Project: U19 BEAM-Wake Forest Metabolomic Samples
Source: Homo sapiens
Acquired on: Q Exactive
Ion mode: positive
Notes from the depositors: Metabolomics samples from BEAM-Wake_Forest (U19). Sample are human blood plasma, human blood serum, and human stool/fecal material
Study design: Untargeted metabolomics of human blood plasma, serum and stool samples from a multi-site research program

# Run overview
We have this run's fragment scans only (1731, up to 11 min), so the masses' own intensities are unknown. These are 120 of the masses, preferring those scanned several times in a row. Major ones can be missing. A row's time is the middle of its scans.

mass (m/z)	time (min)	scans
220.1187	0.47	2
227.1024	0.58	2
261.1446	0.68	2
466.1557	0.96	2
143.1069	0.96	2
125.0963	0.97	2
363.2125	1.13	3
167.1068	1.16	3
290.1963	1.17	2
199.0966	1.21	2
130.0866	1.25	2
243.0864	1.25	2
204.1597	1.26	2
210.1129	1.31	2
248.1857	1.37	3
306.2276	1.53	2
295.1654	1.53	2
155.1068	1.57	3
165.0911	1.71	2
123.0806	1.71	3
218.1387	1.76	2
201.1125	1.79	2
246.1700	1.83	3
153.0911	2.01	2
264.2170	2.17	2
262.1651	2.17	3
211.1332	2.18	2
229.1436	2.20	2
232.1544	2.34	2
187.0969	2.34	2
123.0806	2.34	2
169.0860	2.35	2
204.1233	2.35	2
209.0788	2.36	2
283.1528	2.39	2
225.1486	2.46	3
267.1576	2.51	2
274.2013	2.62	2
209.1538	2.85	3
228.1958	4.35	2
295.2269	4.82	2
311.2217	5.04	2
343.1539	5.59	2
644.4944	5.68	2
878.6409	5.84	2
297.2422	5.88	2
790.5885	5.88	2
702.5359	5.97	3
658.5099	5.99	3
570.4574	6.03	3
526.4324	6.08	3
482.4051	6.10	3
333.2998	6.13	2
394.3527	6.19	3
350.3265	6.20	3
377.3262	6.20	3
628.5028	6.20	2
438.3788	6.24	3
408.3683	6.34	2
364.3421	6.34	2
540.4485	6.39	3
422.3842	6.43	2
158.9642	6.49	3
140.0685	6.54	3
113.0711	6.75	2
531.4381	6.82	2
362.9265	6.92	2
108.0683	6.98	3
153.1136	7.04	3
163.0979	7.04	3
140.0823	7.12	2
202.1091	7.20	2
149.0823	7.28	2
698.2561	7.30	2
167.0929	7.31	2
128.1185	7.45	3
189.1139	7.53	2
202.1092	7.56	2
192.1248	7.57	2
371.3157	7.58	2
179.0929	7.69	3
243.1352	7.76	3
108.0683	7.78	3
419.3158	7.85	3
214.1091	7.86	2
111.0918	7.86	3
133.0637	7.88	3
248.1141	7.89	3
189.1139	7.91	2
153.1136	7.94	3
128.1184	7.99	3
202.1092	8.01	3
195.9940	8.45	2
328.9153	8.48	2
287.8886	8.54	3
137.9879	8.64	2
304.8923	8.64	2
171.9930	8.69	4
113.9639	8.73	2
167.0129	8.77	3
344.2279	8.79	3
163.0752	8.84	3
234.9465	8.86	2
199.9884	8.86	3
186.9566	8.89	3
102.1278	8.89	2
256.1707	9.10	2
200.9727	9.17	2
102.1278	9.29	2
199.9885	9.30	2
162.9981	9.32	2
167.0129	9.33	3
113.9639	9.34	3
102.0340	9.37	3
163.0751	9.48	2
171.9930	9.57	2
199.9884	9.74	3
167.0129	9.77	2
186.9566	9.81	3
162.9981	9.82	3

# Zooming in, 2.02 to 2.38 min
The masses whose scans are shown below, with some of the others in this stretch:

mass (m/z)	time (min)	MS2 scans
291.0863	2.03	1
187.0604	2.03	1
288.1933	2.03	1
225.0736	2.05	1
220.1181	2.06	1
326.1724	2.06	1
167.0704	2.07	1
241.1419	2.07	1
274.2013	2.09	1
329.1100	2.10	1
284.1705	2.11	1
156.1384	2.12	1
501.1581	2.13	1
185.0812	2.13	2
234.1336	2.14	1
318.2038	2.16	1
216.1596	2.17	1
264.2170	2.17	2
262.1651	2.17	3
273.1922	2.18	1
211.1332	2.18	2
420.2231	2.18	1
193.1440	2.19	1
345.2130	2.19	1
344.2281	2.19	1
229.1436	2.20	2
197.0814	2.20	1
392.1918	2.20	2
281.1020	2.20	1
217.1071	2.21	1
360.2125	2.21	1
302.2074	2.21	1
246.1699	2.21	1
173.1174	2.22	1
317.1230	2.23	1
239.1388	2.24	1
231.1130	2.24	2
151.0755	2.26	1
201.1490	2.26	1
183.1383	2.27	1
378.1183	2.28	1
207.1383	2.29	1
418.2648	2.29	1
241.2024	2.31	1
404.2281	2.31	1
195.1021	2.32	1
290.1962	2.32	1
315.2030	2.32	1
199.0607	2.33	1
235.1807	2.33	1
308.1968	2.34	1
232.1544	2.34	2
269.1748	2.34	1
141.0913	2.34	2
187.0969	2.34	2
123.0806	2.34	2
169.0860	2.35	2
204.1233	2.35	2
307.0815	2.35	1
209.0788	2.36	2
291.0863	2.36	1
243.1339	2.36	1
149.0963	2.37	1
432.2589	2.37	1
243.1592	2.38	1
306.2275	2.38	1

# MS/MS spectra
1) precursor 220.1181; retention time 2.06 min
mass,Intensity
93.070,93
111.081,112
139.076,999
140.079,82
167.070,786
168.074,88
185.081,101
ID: Likely formula C9H14O5 ([M+NH4]+, ion C9H18NO5+).
Annotated peaks:
- 185.081 C9H13O4+ (loss of H2O + NH3)
- 167.070 C9H11O3+ (loss of 2 H2O + NH3)
- 139.076 C8H11O2+
- 111.081 C7H11O+
- 93.070 C7H9+
Ranked candidates for C9H14O5 [M+NH4]+:
- 0.05 4-oxononanedioic acid, O=C(O)CCCCC(=O)CCC(=O)O
- 0.05 5-oxononanedioic acid, O=C(O)CCCC(=O)CCCC(=O)O
- 0.90 something else

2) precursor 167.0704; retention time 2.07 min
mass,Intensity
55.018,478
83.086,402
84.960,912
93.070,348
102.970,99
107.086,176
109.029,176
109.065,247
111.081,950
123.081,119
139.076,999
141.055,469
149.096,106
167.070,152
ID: Composition C9H11O3+; not identified further.
Annotated peaks:
- 167.070 precursor
- 141.055 C7H9O3+ (loss of C2H2)
- 139.076 C8H11O2+ (loss of CO)
- 123.081 C8H11O+ (loss of CO2)
- 111.081 C7H11O+ (loss of C2O2)
- 109.065 C7H9O+ (loss of C2H2O2)
- 109.029 C6H5O2+ (loss of C3H6O)
- 93.070 C7H9+ (loss of C2H2O3)
- 83.086 C6H11+ (loss of C3O3)
- 55.018 C3H3O+

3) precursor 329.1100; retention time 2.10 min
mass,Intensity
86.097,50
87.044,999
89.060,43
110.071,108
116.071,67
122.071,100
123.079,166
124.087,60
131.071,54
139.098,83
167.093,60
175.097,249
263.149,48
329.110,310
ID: Low-mass fragments fit 167.093 C7H11N4O+, 139.098 C6H11N4+, 131.071 C6H11O3+, 124.087 C6H10N3+, 122.071 C6H8N3+, 116.071 C5H10NO2+, 110.071 C5H8N3+, 87.044 C4H7O2+, 86.097 C5H12N+. Formula candidates: C12H17N4O7+ 0.09. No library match.

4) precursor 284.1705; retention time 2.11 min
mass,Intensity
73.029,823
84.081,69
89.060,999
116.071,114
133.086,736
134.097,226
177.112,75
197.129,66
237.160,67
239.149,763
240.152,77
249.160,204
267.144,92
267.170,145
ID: Composition C11H26NO7+; not identified further. Class: Carboxylic acids and derivatives.
Annotated peaks:
- 267.144 C11H23O7+ (loss of NH3)
- 239.149 C10H23O6+ (loss of CH3NO)
- 177.112 C8H17O4+
- 133.086 C6H13O3+
- 89.060 C4H9O2+
- 73.029 C3H5O2+

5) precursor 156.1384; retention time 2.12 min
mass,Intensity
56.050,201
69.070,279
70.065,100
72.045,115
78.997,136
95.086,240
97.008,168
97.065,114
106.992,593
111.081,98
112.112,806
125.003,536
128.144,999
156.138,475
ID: Composition C9H18NO+; not identified further.
Annotated peaks:
- 156.138 precursor
- 128.144 C8H18N+ (loss of CO)
- 112.112 C7H14N+ (loss of C2H4O)
- 111.081 C7H11O+ (loss of C2H7N)
- 97.065 C6H9O+ (loss of C3H9N)
- 95.086 C7H11+ (loss of C2H7NO)
- 72.045 C3H6NO+ (loss of C6H12)
- 70.065 C4H8N+ (loss of C5H10O)
- 69.070 C5H9+ (loss of C4H9NO)
- 56.050 C3H6N+

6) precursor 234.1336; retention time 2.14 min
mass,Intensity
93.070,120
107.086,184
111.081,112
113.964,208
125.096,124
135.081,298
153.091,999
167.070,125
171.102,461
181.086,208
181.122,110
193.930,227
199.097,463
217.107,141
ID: Likely formula C10H16O5 ([M+NH4]+, ion C10H20NO5+).
Annotated peaks:
- 217.107 C10H17O5+ (loss of NH3)
- 199.097 C10H15O4+ (loss of H2O + NH3)
- 181.086 C10H13O3+ (loss of 2 H2O + NH3)
- 171.102 C9H15O3+ (loss of CH5NO2)
- 167.070 C9H11O3+
- 153.091 C9H13O2+
- 135.081 C9H11O+
- 125.096 C8H13O+
- 111.081 C7H11O+
- 107.086 C8H11+
- 93.070 C7H9+

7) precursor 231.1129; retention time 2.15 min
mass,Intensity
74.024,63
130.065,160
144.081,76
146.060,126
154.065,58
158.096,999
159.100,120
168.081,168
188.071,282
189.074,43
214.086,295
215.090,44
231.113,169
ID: Putatively Tetrahydroharman-3-carboxylic acid (C13H14N2O2, [M+H]+): CC1NC(C(=O)O)Cc2c1[nH]c1ccccc21. Belongs to Alkaloids and derivatives / Harmala alkaloids.
Annotated peaks:
- 231.113 precursor
- 214.086 C13H12NO2+ (loss of NH3)
- 188.071 C11H10NO2+ (loss of C2H5N)
- 168.081 C12H10N+ (loss of CH5NO2)
- 158.096 C11H12N+ (loss of C2H3NO2)
- 154.065 C11H8N+ (loss of C2H7NO2)
- 146.060 C9H8NO+ (loss of C4H7NO)
- 144.081 C10H10N+ (loss of C3H5NO2)
- 130.065 C9H8N+ indolylmethyl (quinolinium)
- 74.024 C2H4NO2+

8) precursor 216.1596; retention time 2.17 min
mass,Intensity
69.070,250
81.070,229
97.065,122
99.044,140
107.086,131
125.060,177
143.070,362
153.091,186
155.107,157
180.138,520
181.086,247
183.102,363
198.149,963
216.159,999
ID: Likely formula C11H21NO3 ([M+H]+, ion C11H22NO3+).
Annotated peaks:
- 216.159 precursor
- 198.149 C11H20NO2+ (loss of H2O)
- 180.138 C11H18NO+ (loss of 2 H2O)
- 155.107 C9H15O2+ (loss of C2H7NO)
- 153.091 C9H13O2+
- 143.070 C7H11O3+ (loss of C4H11N)
- 107.086 C8H11+
- 99.044 C5H7O2+
- 97.065 C6H9O+
- 81.070 C6H9+
- 69.070 C5H9+

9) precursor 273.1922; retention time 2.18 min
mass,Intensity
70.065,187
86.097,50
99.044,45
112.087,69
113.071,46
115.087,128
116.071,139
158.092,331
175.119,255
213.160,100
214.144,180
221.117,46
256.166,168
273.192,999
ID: [M+H]+ of C12H24N4O3. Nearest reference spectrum Arg-C6:0, CCCCCC(=O)NC(CCCN=C(N)N)C(=O)O; the fit is partial, so an isomer is as likely.
Annotated peaks:
- 273.192 precursor
- 256.166 C12H22N3O3+ (loss of NH3)
- 214.144 C11H20NO3+ (loss of CH5N3)
- 213.160 C11H21N2O2+ (loss of CH4N2O)
- 175.119 C6H15N4O2+ (loss of C6H10O)
- 158.092 C6H12N3O2+
- 116.071 C5H10NO2+
- 115.087 C5H11N2O+
- 113.071 C5H9N2O+
- 112.087 C5H10N3+
- 70.065 C4H8N+

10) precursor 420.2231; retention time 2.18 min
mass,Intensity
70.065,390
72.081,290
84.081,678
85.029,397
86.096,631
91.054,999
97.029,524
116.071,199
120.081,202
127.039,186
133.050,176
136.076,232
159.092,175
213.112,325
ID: Composition C19H34NO9+; not identified further.
Annotated peaks:
- 213.112 C11H17O4+
- 133.050 C5H9O4+
- 127.039 C6H7O3+
- 97.029 C5H5O2+
- 91.054 C7H7+
- 85.029 C4H5O2+

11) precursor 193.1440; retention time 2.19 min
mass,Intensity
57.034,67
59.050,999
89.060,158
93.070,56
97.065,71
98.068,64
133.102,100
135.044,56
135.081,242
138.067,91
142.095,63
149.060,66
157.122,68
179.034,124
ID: Likely formula C9H20O4 ([M+H]+, ion C9H21O4+). Class: Organooxygen compounds.
Annotated peaks:
- 157.122 C9H17O2+ (loss of 2 H2O)
- 97.065 C6H9O+
- 93.070 C7H9+
- 89.060 C4H9O2+
- 59.050 C3H7O+
- 57.034 C3H5O+

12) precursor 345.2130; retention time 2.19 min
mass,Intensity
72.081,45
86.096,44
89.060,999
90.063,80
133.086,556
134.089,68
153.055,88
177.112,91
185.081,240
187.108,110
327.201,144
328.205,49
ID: Likely formula C15H28N4O5 ([M+H]+, ion C15H29N4O5+).
Annotated peaks:
- 187.108 C8H15N2O3+
- 185.081 C9H13O4+
- 177.112 C8H17O4+
- 153.055 C8H9O3+
- 133.086 C6H13O3+
- 89.060 C4H9O2+
- 86.096 C5H12N+
- 72.081 C4H10N+

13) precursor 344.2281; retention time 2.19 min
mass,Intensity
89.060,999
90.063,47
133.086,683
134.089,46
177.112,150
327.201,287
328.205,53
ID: [M+NH4]+ of C14H30O8: heptaethylene glycol, OCCOCCOCCOCCOCCOCCOCCO, or an isomer much like it. Class: Organooxygen compounds.
Annotated peaks:
- 327.201 C14H31O8+ (loss of NH3)
- 177.112 C8H17O4+
- 133.086 C6H13O3+
- 89.060 C4H9O2+
Ranked candidates for C14H30O8 [M+NH4]+:
- 0.48 heptaethylene glycol, OCCOCCOCCOCCOCCOCCOCCO
- 0.52 something else

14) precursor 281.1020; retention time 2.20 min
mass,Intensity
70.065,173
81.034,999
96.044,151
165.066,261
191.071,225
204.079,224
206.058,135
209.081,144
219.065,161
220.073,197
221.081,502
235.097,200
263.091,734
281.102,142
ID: The ion is best explained as C14H17O6+.
Annotated peaks:
- 281.102 precursor
- 263.091 C14H15O5+ (loss of H2O)
- 235.097 C13H15O4+ (loss of CH2O2)
- 221.081 C12H13O4+ (loss of C2H4O2)
- 220.073 C12H12O4+•
- 219.065 C12H11O4+ (loss of C2H6O2)
- 209.081 C11H13O4+ (loss of C3H4O2)
- 206.058 C11H10O4+•
- 204.079 C12H12O3+•
- 191.071 C11H11O3+ (loss of C3H6O3)
- 81.034 C5H5O+

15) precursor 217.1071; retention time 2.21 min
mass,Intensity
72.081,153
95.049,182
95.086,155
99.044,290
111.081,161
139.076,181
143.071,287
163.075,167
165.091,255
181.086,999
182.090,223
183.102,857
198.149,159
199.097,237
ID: Appears at about the same time as scan 6, and together they fit one molecule, C10H16O5, as [M+NH4]+ there and [M+H]+ here. The ion is then C10H17O5+.
Annotated peaks:
- 199.097 C10H15O4+ (loss of H2O)
- 181.086 C10H13O3+ (loss of 2 H2O)
- 163.075 C10H11O2+ (loss of 3 H2O)
- 143.071 C7H11O3+ (loss of C3H6O2)
- 139.076 C8H11O2+ (loss of C2H6O3)
- 111.081 C7H11O+
- 99.044 C5H7O2+
- 95.086 C7H11+
- 95.049 C6H7O+

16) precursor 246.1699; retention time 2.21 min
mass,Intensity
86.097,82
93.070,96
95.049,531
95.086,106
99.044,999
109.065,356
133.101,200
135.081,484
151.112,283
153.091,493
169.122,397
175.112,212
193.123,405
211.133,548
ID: Composition C12H24NO4+; not identified further.
Annotated peaks:
- 211.133 C12H19O3+ (loss of H2O + NH3)
- 193.123 C12H17O2+ (loss of 2 H2O + NH3)
- 175.112 C12H15O+
- 169.122 C10H17O2+ (loss of C2H7NO2)
- 153.091 C9H13O2+
- 151.112 C10H15O+
- 135.081 C9H11O+
- 133.101 C10H13+
- 109.065 C7H9O+
- 99.044 C5H7O2+
- 95.086 C7H11+
- 95.049 C6H7O+
- 93.070 C7H9+

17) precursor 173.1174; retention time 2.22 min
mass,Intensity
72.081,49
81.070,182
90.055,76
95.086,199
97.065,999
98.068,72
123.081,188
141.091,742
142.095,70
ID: Composition C9H17O3+; not identified further.
Annotated peaks:
- 141.091 C8H13O2+ (loss of CH4O)
- 123.081 C8H11O+
- 97.065 C6H9O+ (loss of C3H8O2)
- 95.086 C7H11+ (loss of C2H6O3)
- 81.070 C6H9+ (loss of C3H8O3)

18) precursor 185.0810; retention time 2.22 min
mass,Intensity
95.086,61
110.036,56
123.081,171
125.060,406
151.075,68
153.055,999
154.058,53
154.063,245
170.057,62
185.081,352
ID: Composition C9H13O4+; not identified further.
Annotated peaks:
- 185.081 precursor
- 154.063 C8H10O3+•
- 153.055 C8H9O3+ (loss of CH4O)
- 125.060 C7H9O2+ (loss of C2H4O2)
- 123.081 C8H11O+ (loss of CH2O3)
- 95.086 C7H11+ (loss of C2H2O4)

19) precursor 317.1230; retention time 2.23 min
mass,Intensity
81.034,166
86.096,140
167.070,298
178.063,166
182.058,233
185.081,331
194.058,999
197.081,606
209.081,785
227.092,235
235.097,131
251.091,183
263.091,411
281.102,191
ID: Level 4: C14H20O8 | [M+H]+.
Annotated peaks:
- 281.102 C14H17O6+ (loss of 2 H2O)
- 263.091 C14H15O5+ (loss of 3 H2O)
- 251.091 C13H15O5+
- 235.097 C13H15O4+
- 227.092 C11H15O5+ (loss of C3H6O3)
- 209.081 C11H13O4+
- 197.081 C10H13O4+
- 194.058 C10H10O4+•
- 185.081 C9H13O4+
- 182.058 C9H10O4+•
- 178.063 C10H10O3+•
- 167.070 C9H11O3+
- 81.034 C5H5O+

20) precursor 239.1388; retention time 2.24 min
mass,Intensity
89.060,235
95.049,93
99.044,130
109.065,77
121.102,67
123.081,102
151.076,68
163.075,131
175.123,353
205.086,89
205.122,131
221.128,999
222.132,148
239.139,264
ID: Composition C12H19N2O3+; not identified further. A better scan would help confirm this.
Annotated peaks:
- 239.139 precursor
- 221.128 C12H17N2O2+ (loss of H2O)
- 175.123 C11H15N2+ (loss of CH2O2 + H2O)
- 163.075 C10H11O2+ (loss of C2H8N2O)
- 151.076 C9H11O2+ (loss of C3H8N2O)
- 123.081 C8H11O+
- 121.102 C9H13+
- 109.065 C7H9O+
- 99.044 C5H7O2+
- 95.049 C6H7O+

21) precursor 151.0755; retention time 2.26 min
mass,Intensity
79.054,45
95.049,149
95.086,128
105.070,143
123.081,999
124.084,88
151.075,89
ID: Composition C9H11O2+; not identified further.
Annotated peaks:
- 151.075 precursor
- 123.081 C8H11O+ (loss of CO)
- 105.070 C8H9+ (loss of CH2O2)
- 95.086 C7H11+ (loss of C2O2)
- 95.049 C6H7O+ (loss of C3H4O)
- 79.054 C6H7+ (loss of C3H4O2)

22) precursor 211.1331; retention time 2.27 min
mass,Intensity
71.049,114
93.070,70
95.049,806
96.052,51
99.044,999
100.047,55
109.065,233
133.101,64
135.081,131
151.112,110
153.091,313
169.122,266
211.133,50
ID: Composition C12H19O3+; not identified further.
Annotated peaks:
- 211.133 precursor
- 169.122 C10H17O2+ (loss of C2H2O)
- 153.091 C9H13O2+ (loss of C3H6O)
- 151.112 C10H15O+ (loss of C2H4O2)
- 135.081 C9H11O+ (loss of C3H8O2)
- 133.101 C10H13+ (loss of C2H6O3)
- 109.065 C7H9O+
- 99.044 C5H7O2+
- 95.049 C6H7O+
- 93.070 C7H9+
- 71.049 C4H7O+

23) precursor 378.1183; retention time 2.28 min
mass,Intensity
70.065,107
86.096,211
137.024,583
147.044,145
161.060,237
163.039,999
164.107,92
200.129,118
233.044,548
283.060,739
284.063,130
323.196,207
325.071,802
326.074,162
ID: Composition C18H20NO8+; not identified further.
Annotated peaks:
- 325.071 C18H13O6+ (loss of 2 H2O + NH3)
- 283.060 C16H11O5+
- 233.044 C12H9O5+
- 164.107 C10H14NO+
- 163.039 C9H7O3+
- 161.060 C10H9O2+
- 147.044 C9H7O2+
- 137.024 C7H5O3+

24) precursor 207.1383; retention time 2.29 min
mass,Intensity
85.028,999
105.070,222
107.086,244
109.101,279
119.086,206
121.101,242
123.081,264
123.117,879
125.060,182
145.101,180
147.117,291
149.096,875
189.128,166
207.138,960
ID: Composition C13H19O2+; not identified further.
Annotated peaks:
- 207.138 precursor
- 189.128 C13H17O+ (loss of H2O)
- 149.096 C10H13O+ (loss of C3H6O)
- 147.117 C11H15+ (loss of C2H4O2)
- 145.101 C11H13+ (loss of C2H6O2)
- 125.060 C7H9O2+ (loss of C6H10)
- 123.117 C9H15+ (loss of C4H4O2)
- 123.081 C8H11O+ (loss of C5H8O)
- 121.101 C9H13+ (loss of C4H6O2)
- 119.086 C9H11+ (loss of C4H8O2)
- 109.101 C8H13+ (loss of C5H6O2)
- 107.086 C8H11+
- 105.070 C8H9+
- 85.028 C4H5O2+

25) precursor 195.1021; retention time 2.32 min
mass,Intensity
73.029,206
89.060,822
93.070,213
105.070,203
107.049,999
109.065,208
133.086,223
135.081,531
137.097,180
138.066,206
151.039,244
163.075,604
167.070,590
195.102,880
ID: Likely formula C11H14O3 ([M+H]+, ion C11H15O3+).
Annotated peaks:
- 195.102 precursor
- 167.070 C9H11O3+ (loss of C2H4)
- 163.075 C10H11O2+ (loss of CH4O)
- 151.039 C8H7O3+ (loss of C3H8)
- 137.097 C9H13O+ (loss of C2H2O2)
- 135.081 C9H11O+ (loss of C2H4O2)
- 109.065 C7H9O+ (loss of C4H6O2)
- 107.049 C7H7O+ (loss of C4H8O2)
- 105.070 C8H9+ (loss of C3H6O3)
- 93.070 C7H9+
- 73.029 C3H5O2+

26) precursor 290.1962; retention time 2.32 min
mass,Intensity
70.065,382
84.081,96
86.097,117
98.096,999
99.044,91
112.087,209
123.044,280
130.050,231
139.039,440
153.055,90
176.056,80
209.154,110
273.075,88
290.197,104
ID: Tentative composition C14H28NO5+. A better scan would help confirm this.
Annotated peaks:
- 290.197 precursor
- 209.154 C13H21O2+
- 176.056 C6H10NO5+
- 153.055 C8H9O3+
- 139.039 C7H7O3+
- 130.050 C5H8NO3+
- 123.044 C7H7O2+
- 99.044 C5H7O2+
- 98.096 C6H12N+
- 86.097 C5H12N+
- 84.081 C5H10N+
- 70.065 C4H8N+

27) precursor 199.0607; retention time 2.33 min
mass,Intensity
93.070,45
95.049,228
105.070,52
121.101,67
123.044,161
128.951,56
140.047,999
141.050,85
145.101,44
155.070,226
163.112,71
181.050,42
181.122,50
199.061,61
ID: Tentative: Syringic acid (C9H10O5, [M+H]+), COc1cc(C(=O)O)cc(OC)c1O, or a close isomer. Belongs to Benzenoids / Benzene and substituted derivatives.
Annotated peaks:
- 199.061 precursor
- 181.050 C9H9O4+ (loss of H2O)
- 155.070 C8H11O3+ (loss of CO2)
- 140.047 C7H8O3+•
- 123.044 C7H7O2+ (loss of C2H4O3)
- 95.049 C6H7O+

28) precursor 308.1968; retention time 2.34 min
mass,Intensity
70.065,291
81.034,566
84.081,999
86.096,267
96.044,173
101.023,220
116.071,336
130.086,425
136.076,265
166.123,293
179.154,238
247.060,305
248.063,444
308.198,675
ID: Tentative composition C16H26N3O3+.
Annotated peaks:
- 308.198 precursor
- 179.154 C11H19N2+
- 166.123 C10H16NO+
- 136.076 C8H10NO+
- 130.086 C6H12NO2+
- 116.071 C5H10NO2+
- 101.023 C4H5O3+
- 96.044 C5H6NO+
- 86.096 C5H12N+
- 84.081 C5H10N+
- 81.034 C5H5O+
- 70.065 C4H8N+

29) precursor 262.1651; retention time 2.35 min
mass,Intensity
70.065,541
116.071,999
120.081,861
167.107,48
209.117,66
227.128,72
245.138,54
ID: Tentative composition C12H24NO5+.
Annotated peaks:
- 245.138 C12H21O5+ (loss of NH3)
- 227.128 C12H19O4+ (loss of H2O + NH3)
- 209.117 C12H17O3+ (loss of 2 H2O + NH3)
- 167.107 C10H15O2+
- 120.081 C8H10N+
- 116.071 C5H10NO2+
- 70.065 C4H8N+

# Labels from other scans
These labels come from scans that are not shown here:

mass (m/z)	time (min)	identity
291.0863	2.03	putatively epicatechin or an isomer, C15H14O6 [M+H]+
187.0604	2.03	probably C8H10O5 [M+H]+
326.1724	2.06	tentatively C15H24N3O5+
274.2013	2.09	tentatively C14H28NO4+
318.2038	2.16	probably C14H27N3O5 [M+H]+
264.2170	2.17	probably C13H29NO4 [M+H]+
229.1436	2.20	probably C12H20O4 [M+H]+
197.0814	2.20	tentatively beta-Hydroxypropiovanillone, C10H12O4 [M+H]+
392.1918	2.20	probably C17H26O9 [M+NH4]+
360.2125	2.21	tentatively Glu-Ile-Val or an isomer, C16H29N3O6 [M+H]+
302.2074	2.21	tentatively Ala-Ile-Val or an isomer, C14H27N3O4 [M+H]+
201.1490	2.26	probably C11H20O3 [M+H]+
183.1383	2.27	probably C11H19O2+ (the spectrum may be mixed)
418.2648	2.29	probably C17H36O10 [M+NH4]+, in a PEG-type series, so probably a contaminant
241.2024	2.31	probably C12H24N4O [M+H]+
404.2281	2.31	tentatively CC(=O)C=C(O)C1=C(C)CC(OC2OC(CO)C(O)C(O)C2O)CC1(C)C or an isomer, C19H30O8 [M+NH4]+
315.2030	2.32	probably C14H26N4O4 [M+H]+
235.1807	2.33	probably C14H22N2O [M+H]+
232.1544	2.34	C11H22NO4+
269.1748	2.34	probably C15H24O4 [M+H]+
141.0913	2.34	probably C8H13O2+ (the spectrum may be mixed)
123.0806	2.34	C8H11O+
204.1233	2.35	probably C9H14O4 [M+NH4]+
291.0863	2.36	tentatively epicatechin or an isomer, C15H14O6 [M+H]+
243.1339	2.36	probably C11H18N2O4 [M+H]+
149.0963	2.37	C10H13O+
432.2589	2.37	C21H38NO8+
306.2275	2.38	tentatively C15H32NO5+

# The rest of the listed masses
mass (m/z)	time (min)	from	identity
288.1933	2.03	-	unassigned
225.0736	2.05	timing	probably [M+Na]+ of the molecule that gives 220.1181 (C9H14O5)
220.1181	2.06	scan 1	probably C9H14O5 [M+NH4]+
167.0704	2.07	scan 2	C9H11O3+
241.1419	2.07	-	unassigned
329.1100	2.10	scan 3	unassigned
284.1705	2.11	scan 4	C11H26NO7+, in a PEG-type series, so probably a contaminant
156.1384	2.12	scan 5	C9H18NO+
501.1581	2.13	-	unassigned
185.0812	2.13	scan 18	C9H13O4+
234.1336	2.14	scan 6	probably C10H16O5 [M+NH4]+
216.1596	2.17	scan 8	probably C11H21NO3 [M+H]+
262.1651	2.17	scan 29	tentatively C12H24NO5+
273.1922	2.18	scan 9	tentatively Arg-C6:0 or an isomer, C12H24N4O3 [M+H]+
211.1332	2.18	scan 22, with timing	probably [M+H-H2O]+ of the molecule that gives 229.1436 (C12H20O4)
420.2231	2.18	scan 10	C19H34NO9+
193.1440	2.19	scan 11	probably C9H20O4 [M+H]+
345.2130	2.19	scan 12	probably C15H28N4O5 [M+H]+
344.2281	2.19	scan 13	heptaethylene glycol or an isomer, C14H30O8 [M+NH4]+, usually a lab contaminant
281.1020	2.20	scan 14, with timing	probably [M+H-2H2O]+ of the molecule that gives 317.1230 (C14H20O8)
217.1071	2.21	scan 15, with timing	probably [M+H]+ of the molecule that gives 234.1336 (C10H16O5)
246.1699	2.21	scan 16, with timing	probably [M+NH4]+ of the molecule that gives 229.1436 (C12H20O4)
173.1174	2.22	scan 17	C9H17O3+
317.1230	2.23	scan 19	probably C14H20O8 [M+H]+
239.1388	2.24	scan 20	probably C12H19N2O3+
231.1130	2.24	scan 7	putatively Tetrahydroharman-3-carboxylic acid, C13H14N2O2 [M+H]+
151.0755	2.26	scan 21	C9H11O2+
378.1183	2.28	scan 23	C18H20NO8+
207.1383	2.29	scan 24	C13H19O2+
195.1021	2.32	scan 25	probably C11H14O3 [M+H]+
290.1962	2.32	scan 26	tentatively C14H28NO5+
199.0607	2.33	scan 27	tentatively Syringic acid or an isomer, C9H10O5 [M+H]+
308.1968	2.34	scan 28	tentatively C16H26N3O3+
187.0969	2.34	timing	probably [M+H]+ of the molecule that gives 204.1233 (C9H14O4)
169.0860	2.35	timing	probably [M+H-H2O]+ of the molecule that gives 204.1233 (C9H14O4)
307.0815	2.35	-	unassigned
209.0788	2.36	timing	probably [M+Na]+ of the molecule that gives 204.1233 (C9H14O4)
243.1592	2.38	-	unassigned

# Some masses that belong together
- At 2.06 min, 2 masses probably come from one molecule, C9H14O5: 220.1181 [M+NH4]+ and 225.0736 [M+Na]+.
- At 2.14 min, 2 masses probably come from one molecule, C10H16O5: 234.1336 [M+NH4]+ and 217.1071 [M+H]+.
- At 2.20 min, 3 masses probably come from one molecule, C12H20O4: 229.1436 [M+H]+, 246.1699 [M+NH4]+ and 211.1332 [M+H-H2O]+.
- At 2.23 min, 2 masses probably come from one molecule, C14H20O8: 317.1230 [M+H]+ and 281.1020 [M+H-2H2O]+.
- At 2.35 min, 4 masses probably come from one molecule, C9H14O4: 204.1233 [M+NH4]+, 187.0969 [M+H]+, 209.0788 [M+Na]+ and 169.0860 [M+H-H2O]+.